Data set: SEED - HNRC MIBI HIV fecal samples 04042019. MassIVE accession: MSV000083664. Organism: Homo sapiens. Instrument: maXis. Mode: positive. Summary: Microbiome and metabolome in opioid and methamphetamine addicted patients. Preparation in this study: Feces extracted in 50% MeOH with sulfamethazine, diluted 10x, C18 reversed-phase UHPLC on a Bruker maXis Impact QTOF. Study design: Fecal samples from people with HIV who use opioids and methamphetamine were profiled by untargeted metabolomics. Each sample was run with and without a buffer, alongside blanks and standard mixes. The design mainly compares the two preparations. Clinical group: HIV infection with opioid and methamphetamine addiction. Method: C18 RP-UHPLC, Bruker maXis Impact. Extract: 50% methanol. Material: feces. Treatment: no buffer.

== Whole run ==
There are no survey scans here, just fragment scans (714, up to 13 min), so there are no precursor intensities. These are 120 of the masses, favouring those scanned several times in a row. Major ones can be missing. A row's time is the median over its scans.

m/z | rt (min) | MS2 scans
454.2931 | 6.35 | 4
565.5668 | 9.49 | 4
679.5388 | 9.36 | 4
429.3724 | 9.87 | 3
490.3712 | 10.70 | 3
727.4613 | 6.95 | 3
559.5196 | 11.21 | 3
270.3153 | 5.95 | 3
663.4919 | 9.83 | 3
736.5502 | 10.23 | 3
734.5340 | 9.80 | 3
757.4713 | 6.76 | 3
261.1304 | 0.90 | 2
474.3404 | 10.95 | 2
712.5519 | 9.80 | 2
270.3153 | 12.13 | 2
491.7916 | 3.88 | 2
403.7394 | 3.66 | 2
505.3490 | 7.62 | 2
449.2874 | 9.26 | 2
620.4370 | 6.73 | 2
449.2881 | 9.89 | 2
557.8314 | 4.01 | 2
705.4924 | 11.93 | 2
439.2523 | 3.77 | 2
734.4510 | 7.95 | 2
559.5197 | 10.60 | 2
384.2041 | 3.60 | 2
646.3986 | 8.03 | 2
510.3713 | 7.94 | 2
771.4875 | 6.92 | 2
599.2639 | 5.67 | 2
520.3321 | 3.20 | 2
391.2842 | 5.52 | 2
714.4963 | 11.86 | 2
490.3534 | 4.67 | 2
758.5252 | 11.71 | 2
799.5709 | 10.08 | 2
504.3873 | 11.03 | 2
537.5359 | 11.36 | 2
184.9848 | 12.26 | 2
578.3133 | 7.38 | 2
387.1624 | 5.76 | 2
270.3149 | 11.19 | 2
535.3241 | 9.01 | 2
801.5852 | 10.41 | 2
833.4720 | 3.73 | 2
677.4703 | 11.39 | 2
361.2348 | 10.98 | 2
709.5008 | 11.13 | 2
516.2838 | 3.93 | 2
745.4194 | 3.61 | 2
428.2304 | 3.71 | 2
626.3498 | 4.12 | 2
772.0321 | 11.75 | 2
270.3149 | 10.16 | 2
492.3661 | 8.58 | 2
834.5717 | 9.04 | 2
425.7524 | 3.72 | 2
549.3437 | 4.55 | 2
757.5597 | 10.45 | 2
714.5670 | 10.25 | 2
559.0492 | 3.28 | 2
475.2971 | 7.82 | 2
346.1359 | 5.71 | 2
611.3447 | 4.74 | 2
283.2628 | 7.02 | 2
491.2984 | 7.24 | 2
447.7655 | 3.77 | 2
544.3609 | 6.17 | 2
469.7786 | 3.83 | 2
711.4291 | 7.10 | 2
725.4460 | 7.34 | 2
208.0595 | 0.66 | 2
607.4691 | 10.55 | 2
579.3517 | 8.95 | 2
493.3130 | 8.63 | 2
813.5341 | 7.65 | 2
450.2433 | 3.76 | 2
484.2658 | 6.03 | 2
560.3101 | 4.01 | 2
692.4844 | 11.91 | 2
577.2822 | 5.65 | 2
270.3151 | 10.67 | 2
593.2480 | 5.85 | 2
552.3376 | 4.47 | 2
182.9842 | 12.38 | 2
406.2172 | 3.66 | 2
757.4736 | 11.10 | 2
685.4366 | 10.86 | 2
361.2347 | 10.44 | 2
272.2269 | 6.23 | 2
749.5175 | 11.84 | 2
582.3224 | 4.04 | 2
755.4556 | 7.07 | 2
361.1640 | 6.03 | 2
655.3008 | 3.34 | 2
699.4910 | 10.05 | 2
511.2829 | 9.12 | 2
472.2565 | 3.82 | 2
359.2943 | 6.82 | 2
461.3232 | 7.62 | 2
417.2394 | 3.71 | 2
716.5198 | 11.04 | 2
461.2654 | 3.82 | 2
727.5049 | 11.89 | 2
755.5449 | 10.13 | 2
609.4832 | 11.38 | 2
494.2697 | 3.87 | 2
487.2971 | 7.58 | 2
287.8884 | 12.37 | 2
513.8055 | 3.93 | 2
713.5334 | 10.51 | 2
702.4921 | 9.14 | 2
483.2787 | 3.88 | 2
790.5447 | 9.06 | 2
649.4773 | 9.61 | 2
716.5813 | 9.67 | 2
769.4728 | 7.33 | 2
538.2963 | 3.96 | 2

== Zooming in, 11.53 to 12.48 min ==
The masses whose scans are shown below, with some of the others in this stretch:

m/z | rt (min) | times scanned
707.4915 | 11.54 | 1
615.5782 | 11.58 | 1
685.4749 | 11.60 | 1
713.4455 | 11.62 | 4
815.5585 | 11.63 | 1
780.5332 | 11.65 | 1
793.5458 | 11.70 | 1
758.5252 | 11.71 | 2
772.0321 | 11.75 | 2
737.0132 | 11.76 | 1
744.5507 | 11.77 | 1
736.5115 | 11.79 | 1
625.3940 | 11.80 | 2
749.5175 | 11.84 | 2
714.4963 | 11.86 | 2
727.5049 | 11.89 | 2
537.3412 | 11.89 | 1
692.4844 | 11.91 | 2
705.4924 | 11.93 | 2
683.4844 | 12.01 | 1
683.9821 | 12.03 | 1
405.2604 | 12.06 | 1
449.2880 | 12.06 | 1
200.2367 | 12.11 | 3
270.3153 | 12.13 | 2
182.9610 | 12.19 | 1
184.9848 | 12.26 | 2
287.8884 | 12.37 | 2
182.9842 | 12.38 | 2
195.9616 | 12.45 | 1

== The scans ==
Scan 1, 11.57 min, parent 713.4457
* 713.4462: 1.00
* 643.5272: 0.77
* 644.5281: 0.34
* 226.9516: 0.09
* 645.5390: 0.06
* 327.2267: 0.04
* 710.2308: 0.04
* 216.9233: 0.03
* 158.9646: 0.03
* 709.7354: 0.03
Tentative composition C36H66NaO12+. Another ion of the same compound would help confirm this. Much of the strong signal is not assigned to this ion.

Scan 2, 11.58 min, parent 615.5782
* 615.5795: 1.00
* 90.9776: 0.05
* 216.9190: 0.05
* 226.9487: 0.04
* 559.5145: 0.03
Reads as inorganic or metal-containing ion.

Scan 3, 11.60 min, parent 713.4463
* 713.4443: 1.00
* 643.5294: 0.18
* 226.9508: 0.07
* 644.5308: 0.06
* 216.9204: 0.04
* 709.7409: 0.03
Tentative composition C36H66NaO12+. Another ion of the same compound would help confirm this.

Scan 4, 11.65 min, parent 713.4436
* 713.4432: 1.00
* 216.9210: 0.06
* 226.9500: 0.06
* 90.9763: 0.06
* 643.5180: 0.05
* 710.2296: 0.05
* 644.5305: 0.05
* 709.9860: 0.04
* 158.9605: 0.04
Tentative composition C36H66NaO12+. Another ion of the same compound would help confirm this.

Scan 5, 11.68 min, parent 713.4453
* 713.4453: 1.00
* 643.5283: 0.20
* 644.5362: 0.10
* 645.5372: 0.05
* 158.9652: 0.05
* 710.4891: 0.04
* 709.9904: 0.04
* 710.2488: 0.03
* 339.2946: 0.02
Tentative composition C36H66NaO12+. Another ion of the same compound would help confirm this.

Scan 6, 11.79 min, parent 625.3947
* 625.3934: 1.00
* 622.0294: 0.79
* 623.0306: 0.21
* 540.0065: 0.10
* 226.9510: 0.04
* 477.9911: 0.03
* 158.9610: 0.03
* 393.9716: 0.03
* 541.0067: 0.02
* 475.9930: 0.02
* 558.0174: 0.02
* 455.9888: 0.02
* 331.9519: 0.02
Tentative composition C32H58NaO10+. Another ion of the same compound would help confirm this. Much of the strong signal is not assigned to this ion.

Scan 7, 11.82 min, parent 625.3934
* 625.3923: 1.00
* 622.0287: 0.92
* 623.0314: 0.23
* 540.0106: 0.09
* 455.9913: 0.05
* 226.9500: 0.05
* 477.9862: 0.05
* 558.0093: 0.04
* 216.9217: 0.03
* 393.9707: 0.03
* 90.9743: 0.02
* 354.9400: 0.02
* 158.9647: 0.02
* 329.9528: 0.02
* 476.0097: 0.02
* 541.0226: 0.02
Tentative composition C32H58NaO10+. Another ion of the same compound would help confirm this. Much of the strong signal is not assigned to this ion.

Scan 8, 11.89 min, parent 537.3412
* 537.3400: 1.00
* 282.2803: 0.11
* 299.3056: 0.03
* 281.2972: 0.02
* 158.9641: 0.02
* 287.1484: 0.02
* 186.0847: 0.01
Tentative composition C30H49O8+. A better scan would help confirm this.

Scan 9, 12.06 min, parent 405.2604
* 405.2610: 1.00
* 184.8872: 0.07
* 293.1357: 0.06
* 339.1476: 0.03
Tentative composition C22H38NaO5+.

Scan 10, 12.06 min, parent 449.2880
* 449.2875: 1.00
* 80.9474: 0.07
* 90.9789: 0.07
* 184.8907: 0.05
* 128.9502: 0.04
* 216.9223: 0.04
Tentative composition C24H42NaO6+. Another ion of the same compound would help confirm this.

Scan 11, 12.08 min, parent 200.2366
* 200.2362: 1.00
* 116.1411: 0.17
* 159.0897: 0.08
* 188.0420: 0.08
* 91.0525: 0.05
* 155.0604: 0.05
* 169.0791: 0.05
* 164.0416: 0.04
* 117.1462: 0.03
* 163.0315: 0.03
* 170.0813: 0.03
Tentative composition C13H30N+. A better scan would help confirm this.

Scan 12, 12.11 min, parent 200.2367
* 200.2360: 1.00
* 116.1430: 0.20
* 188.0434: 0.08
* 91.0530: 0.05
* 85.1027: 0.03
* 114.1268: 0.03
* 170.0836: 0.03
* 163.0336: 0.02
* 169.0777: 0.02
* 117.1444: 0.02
Ion formula C13H30N+; adduct and structure open. Class: Organonitrogen compounds. A better scan would help confirm this.

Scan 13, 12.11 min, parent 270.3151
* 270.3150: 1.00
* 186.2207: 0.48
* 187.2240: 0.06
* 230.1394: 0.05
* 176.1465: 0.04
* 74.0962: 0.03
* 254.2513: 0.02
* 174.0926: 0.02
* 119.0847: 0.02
Ion formula C18H40N+; adduct and structure open. Class: Organonitrogen compounds.

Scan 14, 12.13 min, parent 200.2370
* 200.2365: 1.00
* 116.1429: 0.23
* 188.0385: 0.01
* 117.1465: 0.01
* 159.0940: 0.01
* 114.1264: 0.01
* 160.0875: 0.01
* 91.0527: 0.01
Ion formula C13H30N+; adduct and structure open. Class: Organonitrogen compounds.

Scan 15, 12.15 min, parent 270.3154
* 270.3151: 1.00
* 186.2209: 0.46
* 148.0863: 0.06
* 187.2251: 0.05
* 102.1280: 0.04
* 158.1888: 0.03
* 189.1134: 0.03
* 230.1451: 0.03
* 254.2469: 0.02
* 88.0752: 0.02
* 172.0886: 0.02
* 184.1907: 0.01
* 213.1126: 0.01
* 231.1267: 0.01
Ion formula C18H40N+; adduct and structure open. Class: Organonitrogen compounds. A better scan would help confirm this.

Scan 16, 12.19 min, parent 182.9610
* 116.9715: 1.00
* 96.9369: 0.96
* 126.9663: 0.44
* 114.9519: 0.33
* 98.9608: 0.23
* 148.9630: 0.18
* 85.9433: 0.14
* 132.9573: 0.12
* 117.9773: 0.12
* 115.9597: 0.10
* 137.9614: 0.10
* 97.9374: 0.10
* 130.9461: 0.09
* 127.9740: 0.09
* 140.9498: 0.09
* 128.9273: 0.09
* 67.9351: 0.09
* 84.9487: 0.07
Reads as inorganic or metal-containing ion.

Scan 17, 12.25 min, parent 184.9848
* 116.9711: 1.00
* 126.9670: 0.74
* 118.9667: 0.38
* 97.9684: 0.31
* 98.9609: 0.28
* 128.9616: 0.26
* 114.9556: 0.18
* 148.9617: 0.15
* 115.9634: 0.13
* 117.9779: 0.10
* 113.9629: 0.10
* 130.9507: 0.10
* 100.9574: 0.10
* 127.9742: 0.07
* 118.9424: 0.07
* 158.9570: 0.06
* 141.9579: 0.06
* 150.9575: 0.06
Reads as inorganic or metal-containing ion.

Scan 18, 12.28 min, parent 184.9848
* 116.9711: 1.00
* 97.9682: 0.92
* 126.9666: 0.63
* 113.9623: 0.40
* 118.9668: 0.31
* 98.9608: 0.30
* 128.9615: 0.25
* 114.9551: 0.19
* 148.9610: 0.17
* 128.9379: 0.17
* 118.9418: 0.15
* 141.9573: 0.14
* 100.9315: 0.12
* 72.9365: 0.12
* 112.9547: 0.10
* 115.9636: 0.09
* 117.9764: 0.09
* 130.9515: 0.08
Reads as inorganic or metal-containing ion.

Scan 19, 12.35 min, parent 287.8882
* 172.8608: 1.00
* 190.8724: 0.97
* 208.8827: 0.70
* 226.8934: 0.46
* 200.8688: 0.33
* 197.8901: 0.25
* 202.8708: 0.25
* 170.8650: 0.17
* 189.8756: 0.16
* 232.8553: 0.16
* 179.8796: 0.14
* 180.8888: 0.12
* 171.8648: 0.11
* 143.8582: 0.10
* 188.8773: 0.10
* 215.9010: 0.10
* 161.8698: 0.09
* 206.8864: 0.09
Reads as inorganic or metal-containing ion.

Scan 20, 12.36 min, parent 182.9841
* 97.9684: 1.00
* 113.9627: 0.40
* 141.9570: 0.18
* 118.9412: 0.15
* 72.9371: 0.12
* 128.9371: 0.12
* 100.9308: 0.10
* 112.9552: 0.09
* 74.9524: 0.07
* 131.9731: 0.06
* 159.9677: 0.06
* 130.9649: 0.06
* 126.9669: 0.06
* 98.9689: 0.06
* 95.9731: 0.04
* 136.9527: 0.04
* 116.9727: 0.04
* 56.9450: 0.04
Reads as inorganic or metal-containing ion.

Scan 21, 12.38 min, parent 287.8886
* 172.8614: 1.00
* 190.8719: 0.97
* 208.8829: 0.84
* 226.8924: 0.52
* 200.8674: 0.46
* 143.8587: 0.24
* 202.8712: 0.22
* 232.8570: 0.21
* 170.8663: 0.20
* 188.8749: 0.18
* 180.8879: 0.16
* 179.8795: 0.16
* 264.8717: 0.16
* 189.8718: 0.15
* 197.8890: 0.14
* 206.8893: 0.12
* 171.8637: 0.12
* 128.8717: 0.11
Reads as inorganic or metal-containing ion.

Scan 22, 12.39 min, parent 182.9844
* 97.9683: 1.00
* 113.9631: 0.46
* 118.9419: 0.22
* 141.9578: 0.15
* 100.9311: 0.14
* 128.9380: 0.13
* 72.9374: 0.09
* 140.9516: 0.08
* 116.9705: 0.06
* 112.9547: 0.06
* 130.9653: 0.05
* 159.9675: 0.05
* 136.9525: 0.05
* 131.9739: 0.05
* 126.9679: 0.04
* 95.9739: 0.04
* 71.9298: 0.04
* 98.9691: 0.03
Reads as inorganic or metal-containing ion.

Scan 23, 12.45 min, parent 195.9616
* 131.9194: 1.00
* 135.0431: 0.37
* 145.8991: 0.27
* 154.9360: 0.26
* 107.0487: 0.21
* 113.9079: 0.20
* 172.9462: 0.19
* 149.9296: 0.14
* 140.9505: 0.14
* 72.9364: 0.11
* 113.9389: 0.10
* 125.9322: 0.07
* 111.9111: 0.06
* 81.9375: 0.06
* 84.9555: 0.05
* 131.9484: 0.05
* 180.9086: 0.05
Reads as inorganic or metal-containing ion.

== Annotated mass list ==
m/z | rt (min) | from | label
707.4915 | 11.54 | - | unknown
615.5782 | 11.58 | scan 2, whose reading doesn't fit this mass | unknown
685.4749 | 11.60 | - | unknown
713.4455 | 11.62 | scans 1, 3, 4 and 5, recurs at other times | tentatively C36H66NaO12+ (the spectrum may be mixed) (perhaps background, or a peak's tail)
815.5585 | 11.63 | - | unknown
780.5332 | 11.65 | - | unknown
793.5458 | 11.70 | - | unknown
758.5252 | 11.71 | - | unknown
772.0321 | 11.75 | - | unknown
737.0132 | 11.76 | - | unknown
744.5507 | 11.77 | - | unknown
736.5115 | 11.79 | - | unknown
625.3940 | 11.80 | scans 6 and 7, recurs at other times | tentatively C32H58NaO10+ (the spectrum may be mixed) (perhaps background, or a peak's tail)
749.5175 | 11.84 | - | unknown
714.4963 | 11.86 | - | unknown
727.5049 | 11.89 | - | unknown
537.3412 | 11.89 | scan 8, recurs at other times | tentatively C30H49O8+ (perhaps background, or a peak's tail)
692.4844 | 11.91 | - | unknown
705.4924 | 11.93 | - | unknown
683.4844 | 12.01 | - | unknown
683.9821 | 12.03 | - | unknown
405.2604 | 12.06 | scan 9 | tentatively C22H38NaO5+
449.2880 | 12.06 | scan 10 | tentatively C24H42NaO6+
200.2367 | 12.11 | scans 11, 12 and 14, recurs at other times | tentatively C13H30N+ (perhaps background, or a peak's tail)
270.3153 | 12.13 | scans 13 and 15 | C18H40N+
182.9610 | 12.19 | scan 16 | probably an inorganic or metal-containing ion
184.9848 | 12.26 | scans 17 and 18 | probably an inorganic or metal-containing ion
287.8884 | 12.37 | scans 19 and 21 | probably an inorganic or metal-containing ion
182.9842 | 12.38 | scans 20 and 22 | probably an inorganic or metal-containing ion
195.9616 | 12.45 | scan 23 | probably an inorganic or metal-containing ion